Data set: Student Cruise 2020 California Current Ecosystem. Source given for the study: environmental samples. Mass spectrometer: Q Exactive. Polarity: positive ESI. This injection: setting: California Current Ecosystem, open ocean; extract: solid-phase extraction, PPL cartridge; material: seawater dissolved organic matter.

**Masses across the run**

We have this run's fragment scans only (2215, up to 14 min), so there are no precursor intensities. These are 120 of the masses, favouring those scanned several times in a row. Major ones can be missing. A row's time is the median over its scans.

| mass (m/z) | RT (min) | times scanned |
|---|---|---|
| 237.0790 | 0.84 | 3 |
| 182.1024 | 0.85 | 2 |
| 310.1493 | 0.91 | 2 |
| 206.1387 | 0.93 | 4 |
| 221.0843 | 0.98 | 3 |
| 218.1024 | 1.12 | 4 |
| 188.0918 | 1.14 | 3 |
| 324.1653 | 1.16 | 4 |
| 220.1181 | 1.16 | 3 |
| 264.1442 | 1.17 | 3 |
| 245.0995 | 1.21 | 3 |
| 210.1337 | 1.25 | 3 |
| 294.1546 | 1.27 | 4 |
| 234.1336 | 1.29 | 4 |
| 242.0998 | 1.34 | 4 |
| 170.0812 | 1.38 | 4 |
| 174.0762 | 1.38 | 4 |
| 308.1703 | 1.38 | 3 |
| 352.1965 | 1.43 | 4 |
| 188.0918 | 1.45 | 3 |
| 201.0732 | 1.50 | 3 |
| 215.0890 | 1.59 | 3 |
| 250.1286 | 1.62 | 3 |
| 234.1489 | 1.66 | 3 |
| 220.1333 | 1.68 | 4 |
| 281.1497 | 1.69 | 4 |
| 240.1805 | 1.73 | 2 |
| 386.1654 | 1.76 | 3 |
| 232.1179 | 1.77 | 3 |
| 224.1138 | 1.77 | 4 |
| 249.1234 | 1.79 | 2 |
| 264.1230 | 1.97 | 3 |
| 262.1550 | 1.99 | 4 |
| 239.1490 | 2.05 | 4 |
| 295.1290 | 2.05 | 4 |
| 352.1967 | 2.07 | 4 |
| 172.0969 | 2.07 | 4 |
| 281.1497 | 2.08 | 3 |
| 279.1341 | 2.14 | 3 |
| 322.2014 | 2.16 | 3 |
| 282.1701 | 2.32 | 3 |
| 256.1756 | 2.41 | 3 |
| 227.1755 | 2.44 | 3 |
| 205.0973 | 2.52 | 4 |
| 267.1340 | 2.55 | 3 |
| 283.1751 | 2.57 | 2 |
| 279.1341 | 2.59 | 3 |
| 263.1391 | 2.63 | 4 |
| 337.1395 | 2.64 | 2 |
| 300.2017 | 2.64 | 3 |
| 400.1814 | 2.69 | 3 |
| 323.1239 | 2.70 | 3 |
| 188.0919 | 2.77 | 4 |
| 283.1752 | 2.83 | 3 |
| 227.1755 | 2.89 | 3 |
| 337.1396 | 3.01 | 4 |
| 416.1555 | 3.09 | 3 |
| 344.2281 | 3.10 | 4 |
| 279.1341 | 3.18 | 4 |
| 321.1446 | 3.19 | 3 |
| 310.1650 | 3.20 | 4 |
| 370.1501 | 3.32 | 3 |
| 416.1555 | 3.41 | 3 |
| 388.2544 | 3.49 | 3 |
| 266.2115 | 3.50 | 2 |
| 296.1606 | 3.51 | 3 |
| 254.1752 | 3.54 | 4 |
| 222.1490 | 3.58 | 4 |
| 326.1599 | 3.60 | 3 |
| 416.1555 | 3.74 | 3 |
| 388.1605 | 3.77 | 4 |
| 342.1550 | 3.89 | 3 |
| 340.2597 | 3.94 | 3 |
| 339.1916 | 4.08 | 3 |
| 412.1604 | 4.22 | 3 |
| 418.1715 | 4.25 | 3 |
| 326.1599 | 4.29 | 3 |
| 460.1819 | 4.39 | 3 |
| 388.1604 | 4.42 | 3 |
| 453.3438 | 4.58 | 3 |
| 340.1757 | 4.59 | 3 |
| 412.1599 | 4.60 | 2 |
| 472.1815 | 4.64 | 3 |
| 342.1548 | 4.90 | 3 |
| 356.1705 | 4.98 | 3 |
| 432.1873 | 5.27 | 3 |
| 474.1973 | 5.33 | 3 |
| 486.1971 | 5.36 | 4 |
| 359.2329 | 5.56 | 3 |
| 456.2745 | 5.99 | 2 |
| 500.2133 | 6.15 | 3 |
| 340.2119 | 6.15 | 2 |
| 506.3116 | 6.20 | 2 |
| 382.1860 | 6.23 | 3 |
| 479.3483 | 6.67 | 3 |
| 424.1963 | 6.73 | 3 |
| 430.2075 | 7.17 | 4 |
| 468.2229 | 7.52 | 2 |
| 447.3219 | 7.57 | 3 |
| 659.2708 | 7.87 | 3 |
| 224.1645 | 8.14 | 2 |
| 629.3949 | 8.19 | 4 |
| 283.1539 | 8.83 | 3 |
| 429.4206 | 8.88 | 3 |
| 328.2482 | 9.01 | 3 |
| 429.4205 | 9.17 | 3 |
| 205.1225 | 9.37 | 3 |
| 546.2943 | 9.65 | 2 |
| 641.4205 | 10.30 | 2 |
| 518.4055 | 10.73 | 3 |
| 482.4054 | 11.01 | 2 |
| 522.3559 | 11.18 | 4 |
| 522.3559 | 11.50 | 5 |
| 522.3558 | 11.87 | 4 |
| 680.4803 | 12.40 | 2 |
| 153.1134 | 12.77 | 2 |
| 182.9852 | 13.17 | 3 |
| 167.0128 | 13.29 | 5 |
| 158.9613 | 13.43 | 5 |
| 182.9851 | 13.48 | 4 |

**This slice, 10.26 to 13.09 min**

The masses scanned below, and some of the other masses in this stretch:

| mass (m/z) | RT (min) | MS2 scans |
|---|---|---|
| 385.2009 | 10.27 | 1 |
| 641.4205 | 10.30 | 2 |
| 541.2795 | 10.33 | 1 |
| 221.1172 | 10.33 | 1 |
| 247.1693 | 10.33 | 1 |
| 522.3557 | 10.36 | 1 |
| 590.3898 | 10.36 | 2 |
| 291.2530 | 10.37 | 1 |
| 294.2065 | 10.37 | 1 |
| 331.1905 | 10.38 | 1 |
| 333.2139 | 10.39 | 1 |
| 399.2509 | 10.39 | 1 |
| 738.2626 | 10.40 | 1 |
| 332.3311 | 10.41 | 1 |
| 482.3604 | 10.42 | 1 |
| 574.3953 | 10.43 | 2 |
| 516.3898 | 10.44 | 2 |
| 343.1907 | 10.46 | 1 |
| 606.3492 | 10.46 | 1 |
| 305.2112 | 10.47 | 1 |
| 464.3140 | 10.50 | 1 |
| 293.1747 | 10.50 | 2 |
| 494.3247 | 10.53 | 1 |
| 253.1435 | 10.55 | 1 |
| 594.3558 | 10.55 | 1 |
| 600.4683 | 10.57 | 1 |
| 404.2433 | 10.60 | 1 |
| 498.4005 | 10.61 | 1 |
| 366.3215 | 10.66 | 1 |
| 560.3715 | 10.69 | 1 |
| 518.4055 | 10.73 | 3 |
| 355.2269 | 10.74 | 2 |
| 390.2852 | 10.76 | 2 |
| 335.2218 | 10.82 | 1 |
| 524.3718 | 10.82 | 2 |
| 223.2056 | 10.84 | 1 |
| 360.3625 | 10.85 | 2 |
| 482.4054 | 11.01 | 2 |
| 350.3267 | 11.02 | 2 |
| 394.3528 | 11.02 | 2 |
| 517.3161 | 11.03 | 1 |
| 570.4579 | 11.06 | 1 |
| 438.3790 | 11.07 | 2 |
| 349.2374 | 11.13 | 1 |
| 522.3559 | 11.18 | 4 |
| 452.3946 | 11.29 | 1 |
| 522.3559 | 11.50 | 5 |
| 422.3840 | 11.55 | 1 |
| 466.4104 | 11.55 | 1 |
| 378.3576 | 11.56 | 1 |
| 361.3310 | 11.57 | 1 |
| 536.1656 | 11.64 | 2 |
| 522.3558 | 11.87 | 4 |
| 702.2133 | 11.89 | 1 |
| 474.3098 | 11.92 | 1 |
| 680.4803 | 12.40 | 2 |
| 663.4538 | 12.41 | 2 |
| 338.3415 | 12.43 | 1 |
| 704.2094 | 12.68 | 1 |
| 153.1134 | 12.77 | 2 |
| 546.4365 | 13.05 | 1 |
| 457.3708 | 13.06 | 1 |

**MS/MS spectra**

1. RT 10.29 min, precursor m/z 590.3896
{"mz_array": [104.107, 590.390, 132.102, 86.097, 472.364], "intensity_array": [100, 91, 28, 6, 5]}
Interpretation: Formula candidates: C30H56NO10+, score 0.67. Under C30H56NO10+: assigned ions: 472.364 C26H50NO6+, 132.102 C6H14NO2+, 104.107 C5H14NO+, 86.097 C5H12N+.

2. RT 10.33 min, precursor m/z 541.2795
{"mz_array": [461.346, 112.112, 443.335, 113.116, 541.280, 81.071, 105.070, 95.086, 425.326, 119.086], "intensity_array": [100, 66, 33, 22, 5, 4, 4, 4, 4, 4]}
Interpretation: Composition C31H41O8+; not identified further. A better scan would help confirm this. Much of the strong signal is not assigned to this ion.

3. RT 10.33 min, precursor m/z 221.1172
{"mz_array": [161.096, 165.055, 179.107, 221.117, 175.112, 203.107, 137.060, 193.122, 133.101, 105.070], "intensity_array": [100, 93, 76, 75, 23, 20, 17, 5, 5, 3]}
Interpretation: C13H17O3+; most likely C13H16O3 as [M+H]+. No structure assigned.
Peak formulas, by exact mass:
- m/z 133.101 C10H13+ (C3H4O3 lost)
- m/z 137.060 C8H9O2+ (C5H8O lost)
- m/z 161.096 C11H13O+ (C2H4O2 lost)
- m/z 165.055 C9H9O3+ (C4H8 lost)
- m/z 175.112 C12H15O+ (CH2O2 lost)
- m/z 179.107 C11H15O2+ (C2H2O lost)
- m/z 193.122 C12H17O2+ (CO lost)
- m/z 203.107 C13H15O2+ (H2O lost)
- m/z 221.117 C13H17O3+ (precursor)
Ranked candidates for C13H16O3 [M+H]+:
- CC(=O)C=CC12OC1(C)C=CC(=O)C2(C)C, p=0.29
- 7-tert-butyl-1-oxaspiro[4.5]deca-6,9-diene-2,8-dione, CC(C)(C)C1=CC2(C=CC1=O)CCC(=O)O2, p=0.05
- something else, p=0.66

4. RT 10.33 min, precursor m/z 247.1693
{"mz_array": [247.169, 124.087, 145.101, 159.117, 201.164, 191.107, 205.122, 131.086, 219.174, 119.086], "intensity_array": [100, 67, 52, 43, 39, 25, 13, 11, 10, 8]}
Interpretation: Composition C16H23O2+; not identified further.
Peak formulas, by exact mass:
- m/z 119.086 C9H11+ (C7H12O2 lost)
- m/z 131.086 C10H11+ (C6H12O2 lost)
- m/z 145.101 C11H13+ (C5H10O2 lost)
- m/z 159.117 C12H15+ (C4H8O2 lost)
- m/z 191.107 C12H15O2+ (C4H8 lost)
- m/z 201.164 C15H21+ (CH2O2 lost)
- m/z 205.122 C13H17O2+ (C3H6 lost)
- m/z 219.174 C15H23O+ (CO lost)
- m/z 247.169 C16H23O2+ (precursor)

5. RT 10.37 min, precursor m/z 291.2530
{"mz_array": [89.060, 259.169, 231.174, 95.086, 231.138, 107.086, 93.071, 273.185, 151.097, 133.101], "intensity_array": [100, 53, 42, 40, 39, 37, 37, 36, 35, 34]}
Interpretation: [M+H]+ of C16H34O4; a weak lead is 2-[2-(2-decoxyethoxy)ethoxy]ethanol, CCCCCCCCCCOCCOCCOCCO or something close to it.

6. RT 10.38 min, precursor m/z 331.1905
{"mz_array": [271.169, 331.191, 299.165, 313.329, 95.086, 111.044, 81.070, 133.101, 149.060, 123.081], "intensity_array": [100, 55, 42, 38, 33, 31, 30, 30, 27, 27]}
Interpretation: Composition C20H27O4+; not identified further.
Peak formulas, by exact mass:
- m/z 81.070 C6H9+
- m/z 95.086 C7H11+
- m/z 111.044 C6H7O2+
- m/z 123.081 C8H11O+
- m/z 133.101 C10H13+ (C10H14O4 lost)
- m/z 149.060 C9H9O2+ (C11H18O2 lost)
- m/z 299.165 C19H23O3+ (CH4O lost)
- m/z 331.191 C20H27O4+ (precursor)

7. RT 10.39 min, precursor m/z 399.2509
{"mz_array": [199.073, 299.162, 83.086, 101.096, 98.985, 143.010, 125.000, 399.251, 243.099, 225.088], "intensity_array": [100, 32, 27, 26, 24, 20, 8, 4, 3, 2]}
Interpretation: Likely Tri(butoxyethyl)phosphate, CCCCOCCOP(=O)(OCCOCCCC)OCCOCCCC (C18H39O7P, [M+H]+).
Peak formulas, by exact mass:
- m/z 83.086 C6H11+
- m/z 98.985 H4O4P+
- m/z 101.096 C6H13O+ (*CCOCCCC)
- m/z 125.000 C2H6O4P+
- m/z 143.010 C2H8O5P+
- m/z 199.073 C6H16O5P+
- m/z 399.251 C18H40O7P+ (precursor)
Ranked candidates for C18H39O7P [M+H]+:
- Tri(butoxyethyl)phosphate, CCCCOCCOP(=O)(OCCOCCCC)OCCOCCCC, p=0.90
- something else, p=0.10

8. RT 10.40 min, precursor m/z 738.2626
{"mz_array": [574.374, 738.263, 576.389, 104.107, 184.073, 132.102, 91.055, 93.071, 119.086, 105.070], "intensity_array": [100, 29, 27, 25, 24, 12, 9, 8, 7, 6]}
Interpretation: Small ions: 132.102 C6H14NO2+, 119.086 C9H11+, 105.070 C8H9+, 104.107 C5H14NO+, 93.071 C7H9+, 91.055 C7H7+. Commonly read as 104.107 (choline), though other structures fit.

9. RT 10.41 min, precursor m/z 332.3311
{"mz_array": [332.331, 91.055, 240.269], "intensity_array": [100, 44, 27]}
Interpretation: [M]+ of C23H42N; a weak lead is Benzyl-dimethyl-tetradecylammonium, CCCCCCCCCCCCCC[N+](C)(C)Cc1ccccc1 or something close to it.
Peak formulas, by exact mass:
- m/z 91.055 C7H7+
- m/z 240.269 C16H34N+ (C7H8 lost)
- m/z 332.331 C23H42N+ (precursor)
Ranked candidates for C23H42N [M]+:
- Benzyl-dimethyl-tetradecylammonium, CCCCCCCCCCCCCC[N+](C)(C)Cc1ccccc1, p=0.32
- something else, p=0.68

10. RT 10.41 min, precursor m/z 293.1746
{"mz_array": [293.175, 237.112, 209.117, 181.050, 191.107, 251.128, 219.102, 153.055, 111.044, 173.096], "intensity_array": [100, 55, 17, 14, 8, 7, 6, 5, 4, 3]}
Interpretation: C17H25O4+; most likely C17H24O4 as [M+H]+. No structure assigned.
Peak formulas, by exact mass:
- m/z 111.044 C6H7O2+ (C11H18O2 lost)
- m/z 153.055 C8H9O3+ (C9H16O lost)
- m/z 173.096 C12H13O+ (C5H12O3 lost)
- m/z 181.050 C9H9O4+ (C8H16 lost)
- m/z 191.107 C12H15O2+ (C5H10O2 lost)
- m/z 209.117 C12H17O3+ (C5H8O lost)
- m/z 219.102 C13H15O3+ (C4H10O lost)
- m/z 237.112 C13H17O4+ (C4H8 lost)
- m/z 251.128 C14H19O4+ (C3H6 lost)
- m/z 293.175 C17H25O4+ (precursor)

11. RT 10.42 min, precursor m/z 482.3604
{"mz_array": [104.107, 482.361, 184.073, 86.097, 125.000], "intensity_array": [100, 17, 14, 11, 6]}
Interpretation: Probably LPC O-16:0, C24H52NO6P, as [M+H]+.
Peak formulas, by exact mass:
- m/z 86.097 C5H12N+
- m/z 104.107 C5H14NO+
- m/z 125.000 C2H6O4P+
- m/z 184.073 C5H15NO4P+
- m/z 482.361 C24H53NO6P+ (precursor)

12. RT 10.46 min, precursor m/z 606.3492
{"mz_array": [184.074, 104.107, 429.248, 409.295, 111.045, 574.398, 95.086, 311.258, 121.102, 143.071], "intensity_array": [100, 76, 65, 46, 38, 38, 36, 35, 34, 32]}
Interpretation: Small ions: 143.071 C7H11O3+, 121.102 C9H13+, 111.045 C6H7O2+, 104.107 C5H14NO+, 95.086 C7H11+. Commonly read as 104.107 (choline), though other structures fit.

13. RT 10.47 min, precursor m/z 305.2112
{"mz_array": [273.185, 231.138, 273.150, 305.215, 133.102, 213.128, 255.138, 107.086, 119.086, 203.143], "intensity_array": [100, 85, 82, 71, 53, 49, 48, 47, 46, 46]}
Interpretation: Mass differences fit CH4O to 273.185. Small ions: 133.102 C10H13+, 119.086 C9H11+, 107.086 C8H11+.

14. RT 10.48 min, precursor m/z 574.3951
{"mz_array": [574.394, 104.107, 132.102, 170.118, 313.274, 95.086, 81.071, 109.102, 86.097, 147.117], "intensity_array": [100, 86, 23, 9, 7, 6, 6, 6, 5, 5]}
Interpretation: Formula candidates: C30H56NO9+, score 0.80. Under C30H56NO9+: fragment formulas: 313.274 C19H37O3+, 170.118 C9H16NO2+, 147.117 C11H15+, 109.102 C8H13+, 95.086 C7H11+, 81.071 C6H9+.

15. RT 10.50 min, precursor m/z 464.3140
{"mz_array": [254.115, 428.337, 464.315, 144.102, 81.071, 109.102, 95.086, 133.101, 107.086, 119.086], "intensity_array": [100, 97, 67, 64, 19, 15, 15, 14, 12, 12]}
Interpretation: Small ions: 144.102 C7H14NO2+, 133.101 C10H13+, 119.086 C9H11+, 109.102 C8H13+, 107.086 C8H11+, 95.086 C7H11+, 81.071 C6H9+.

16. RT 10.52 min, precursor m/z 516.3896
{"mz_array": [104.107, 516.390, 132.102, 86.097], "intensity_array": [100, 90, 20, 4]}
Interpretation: [M+H]+ of C28H53NO7; a weak lead is LDGCC 18:1, CCCCCCCCC=CCCCCCCCC(=O)OCC(O)COC(OCC[N+](C)(C)C)C(=O)[O-] or something close to it.
Peak formulas, by exact mass:
- m/z 104.107 C5H14NO+
- m/z 132.102 C6H14NO2+
- m/z 516.390 C28H54NO7+ (precursor)

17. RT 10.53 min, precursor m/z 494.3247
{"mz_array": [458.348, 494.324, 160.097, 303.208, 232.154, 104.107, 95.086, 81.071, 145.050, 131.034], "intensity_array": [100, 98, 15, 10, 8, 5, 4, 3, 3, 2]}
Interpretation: Small ions: 160.097 C7H14NO3+, 104.107 C5H14NO+.

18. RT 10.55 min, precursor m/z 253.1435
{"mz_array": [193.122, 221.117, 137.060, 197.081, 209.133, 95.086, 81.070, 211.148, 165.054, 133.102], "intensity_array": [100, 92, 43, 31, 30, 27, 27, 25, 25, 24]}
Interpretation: C14H21O4+; most likely C14H20O4 as [M+H]+. No structure assigned. A better scan would help confirm this.
Peak formulas, by exact mass:
- m/z 81.070 C6H9+ (C8H12O4 lost)
- m/z 95.086 C7H11+ (C7H10O4 lost)
- m/z 133.102 C10H13+ (C4H8O4 lost)
- m/z 137.060 C8H9O2+ (C6H12O2 lost)
- m/z 165.054 C9H9O3+ (C5H12O lost)
- m/z 193.122 C12H17O2+ (C2H4O2 lost)
- m/z 197.081 C10H13O4+ (C4H8 lost)
- m/z 221.117 C13H17O3+ (CH4O lost)

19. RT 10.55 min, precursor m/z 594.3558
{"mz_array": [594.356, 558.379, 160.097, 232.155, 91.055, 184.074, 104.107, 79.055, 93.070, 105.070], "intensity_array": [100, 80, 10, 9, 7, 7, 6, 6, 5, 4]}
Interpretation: Small ions: 160.097 C7H14NO3+, 105.070 C8H9+, 104.107 C5H14NO+, 93.070 C7H9+, 91.055 C7H7+, 79.055 C6H7+.

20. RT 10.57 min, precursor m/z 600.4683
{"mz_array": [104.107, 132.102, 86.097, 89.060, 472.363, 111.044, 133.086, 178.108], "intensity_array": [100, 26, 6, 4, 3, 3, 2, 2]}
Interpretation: Best ion formula, uncertain: C30H66NO10+.

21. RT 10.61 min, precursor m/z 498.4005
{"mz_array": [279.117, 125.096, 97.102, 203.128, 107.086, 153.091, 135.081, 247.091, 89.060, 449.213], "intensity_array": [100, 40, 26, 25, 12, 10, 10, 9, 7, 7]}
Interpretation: C25H56NO8+; most likely C25H52O8 as [M+NH4]+. No structure assigned. Class: Organooxygen compounds. A better scan would help confirm this.
Peak formulas, by exact mass:
- m/z 89.060 C4H9O2+
- m/z 97.102 C7H13+
- m/z 107.086 C8H11+
- m/z 125.096 C8H13O+
- m/z 135.081 C9H11O+
- m/z 153.091 C9H13O2+
- m/z 203.128 C10H19O4+
Ranked candidates for C25H52O8 [M+NH4]+:
- CCCCCCCCCCCOCCOCCOCCOCCOCCOCCOCCO, p=0.30
- something else, p=0.70

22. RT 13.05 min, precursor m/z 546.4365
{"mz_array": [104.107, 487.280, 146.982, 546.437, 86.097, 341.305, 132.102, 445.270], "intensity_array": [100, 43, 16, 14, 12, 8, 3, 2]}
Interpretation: Small ions: 104.107 C5H14NO+, 86.097 C5H12N+. Commonly read as 104.107 (choline), though other structures fit.

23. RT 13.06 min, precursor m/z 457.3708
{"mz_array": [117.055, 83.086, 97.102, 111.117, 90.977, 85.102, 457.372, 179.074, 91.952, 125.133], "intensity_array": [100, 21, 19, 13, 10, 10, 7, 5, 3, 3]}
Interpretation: Small ions: 117.055 C5H9O3+, 111.117 C8H15+, 97.102 C7H13+, 85.102 C6H13+, 83.086 C6H11+. Formula candidates: C27H53O3S+, score 0.47.

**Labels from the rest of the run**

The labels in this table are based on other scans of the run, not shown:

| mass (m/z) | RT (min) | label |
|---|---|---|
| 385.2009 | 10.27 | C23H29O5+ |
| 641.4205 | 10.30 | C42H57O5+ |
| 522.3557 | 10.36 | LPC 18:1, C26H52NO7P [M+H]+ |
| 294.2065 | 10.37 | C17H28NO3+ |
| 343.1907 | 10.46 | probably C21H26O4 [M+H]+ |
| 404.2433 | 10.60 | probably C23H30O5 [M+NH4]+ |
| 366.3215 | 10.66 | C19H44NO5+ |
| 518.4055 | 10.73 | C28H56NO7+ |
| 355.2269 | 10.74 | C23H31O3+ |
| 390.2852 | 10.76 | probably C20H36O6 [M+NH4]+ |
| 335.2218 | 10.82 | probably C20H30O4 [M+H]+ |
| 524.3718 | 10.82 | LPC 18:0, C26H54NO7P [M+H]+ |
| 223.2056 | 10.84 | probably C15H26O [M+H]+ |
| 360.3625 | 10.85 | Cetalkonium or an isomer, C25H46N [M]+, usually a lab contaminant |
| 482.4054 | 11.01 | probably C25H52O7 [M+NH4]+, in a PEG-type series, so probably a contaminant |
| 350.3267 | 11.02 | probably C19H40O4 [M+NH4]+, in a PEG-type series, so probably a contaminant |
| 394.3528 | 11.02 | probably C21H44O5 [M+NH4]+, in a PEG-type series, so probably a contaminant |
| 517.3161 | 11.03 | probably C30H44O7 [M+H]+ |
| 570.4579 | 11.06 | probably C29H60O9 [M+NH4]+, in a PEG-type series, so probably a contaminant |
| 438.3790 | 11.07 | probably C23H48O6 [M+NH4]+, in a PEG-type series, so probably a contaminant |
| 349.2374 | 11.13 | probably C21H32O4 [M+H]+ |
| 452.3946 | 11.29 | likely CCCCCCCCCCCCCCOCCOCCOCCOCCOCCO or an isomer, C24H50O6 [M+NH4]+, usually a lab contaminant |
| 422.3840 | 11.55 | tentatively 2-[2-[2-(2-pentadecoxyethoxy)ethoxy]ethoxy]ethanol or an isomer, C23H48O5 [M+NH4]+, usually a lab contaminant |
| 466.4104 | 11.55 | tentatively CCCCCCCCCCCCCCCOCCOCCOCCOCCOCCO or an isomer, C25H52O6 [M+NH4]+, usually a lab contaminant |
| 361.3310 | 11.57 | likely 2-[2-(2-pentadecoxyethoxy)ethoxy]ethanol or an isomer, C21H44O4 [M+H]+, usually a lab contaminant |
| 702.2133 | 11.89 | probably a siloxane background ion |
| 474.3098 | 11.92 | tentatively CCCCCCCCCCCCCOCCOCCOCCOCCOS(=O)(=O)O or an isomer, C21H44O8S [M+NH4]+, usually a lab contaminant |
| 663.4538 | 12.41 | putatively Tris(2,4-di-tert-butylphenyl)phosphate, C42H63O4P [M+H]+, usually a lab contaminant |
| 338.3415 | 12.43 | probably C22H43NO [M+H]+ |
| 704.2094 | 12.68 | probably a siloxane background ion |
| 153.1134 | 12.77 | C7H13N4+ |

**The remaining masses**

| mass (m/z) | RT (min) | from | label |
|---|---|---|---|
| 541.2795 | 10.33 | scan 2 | probably C31H41O8+ (the spectrum may be mixed) |
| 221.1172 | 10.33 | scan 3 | probably C13H16O3 [M+H]+ |
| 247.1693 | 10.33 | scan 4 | C16H23O2+ |
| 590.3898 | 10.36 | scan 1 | not assigned |
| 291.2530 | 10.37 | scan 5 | tentatively 2-[2-(2-decoxyethoxy)ethoxy]ethanol or an isomer, C16H34O4 [M+H]+, usually a lab contaminant |
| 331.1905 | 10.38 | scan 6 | C20H27O4+ |
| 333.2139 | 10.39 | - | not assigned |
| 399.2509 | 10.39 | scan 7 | likely Tri(butoxyethyl)phosphate, C18H39O7P [M+H]+, usually a lab contaminant |
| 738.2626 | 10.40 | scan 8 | not assigned |
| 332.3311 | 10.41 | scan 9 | tentatively Benzyl-dimethyl-tetradecylammonium or an isomer, C23H42N [M]+, usually a lab contaminant |
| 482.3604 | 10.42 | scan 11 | likely LPC O-16:0, C24H52NO6P [M+H]+ |
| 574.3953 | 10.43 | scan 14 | not assigned |
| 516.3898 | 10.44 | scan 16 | tentatively LDGCC 18:1 or an isomer, C28H53NO7 [M+H]+ |
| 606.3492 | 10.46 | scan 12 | not assigned |
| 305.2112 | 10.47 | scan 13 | not assigned |
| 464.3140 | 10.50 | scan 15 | not assigned |
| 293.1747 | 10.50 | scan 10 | probably C17H24O4 [M+H]+ |
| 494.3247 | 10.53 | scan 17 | not assigned |
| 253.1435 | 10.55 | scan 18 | probably C14H20O4 [M+H]+ |
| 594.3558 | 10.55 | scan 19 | not assigned |
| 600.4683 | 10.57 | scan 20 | tentatively C30H66NO10+ |
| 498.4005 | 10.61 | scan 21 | probably C25H52O8 [M+NH4]+ |
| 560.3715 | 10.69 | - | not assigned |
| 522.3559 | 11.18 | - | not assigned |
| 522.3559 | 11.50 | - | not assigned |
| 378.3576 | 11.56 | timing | probably [M+NH4]+ of the molecule that gives 361.3310 (likely 2-[2-(2-pentadecoxyethoxy)ethoxy]ethanol or an isomer), usually a lab contaminant |
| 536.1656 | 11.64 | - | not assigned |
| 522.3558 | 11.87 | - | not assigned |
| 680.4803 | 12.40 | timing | probably [M+NH4]+ of the molecule that gives 663.4538 (putatively Tris(2,4-di-tert-butylphenyl)phosphate), usually a lab contaminant |
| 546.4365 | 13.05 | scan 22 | not assigned |
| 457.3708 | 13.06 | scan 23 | not assigned |

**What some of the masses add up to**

- At 11.57 min, 2 masses probably come from one molecule, likely 2-[2-(2-pentadecoxyethoxy)ethoxy]ethanol or an isomer (C21H44O4), usually a lab contaminant: 361.3310 [M+H]+ and 378.3576 [M+NH4]+.
- At 12.41 min, 2 masses probably come from one molecule, putatively Tris(2,4-di-tert-butylphenyl)phosphate (C42H63O4P), usually a lab contaminant: 663.4538 [M+H]+ and 680.4803 [M+NH4]+.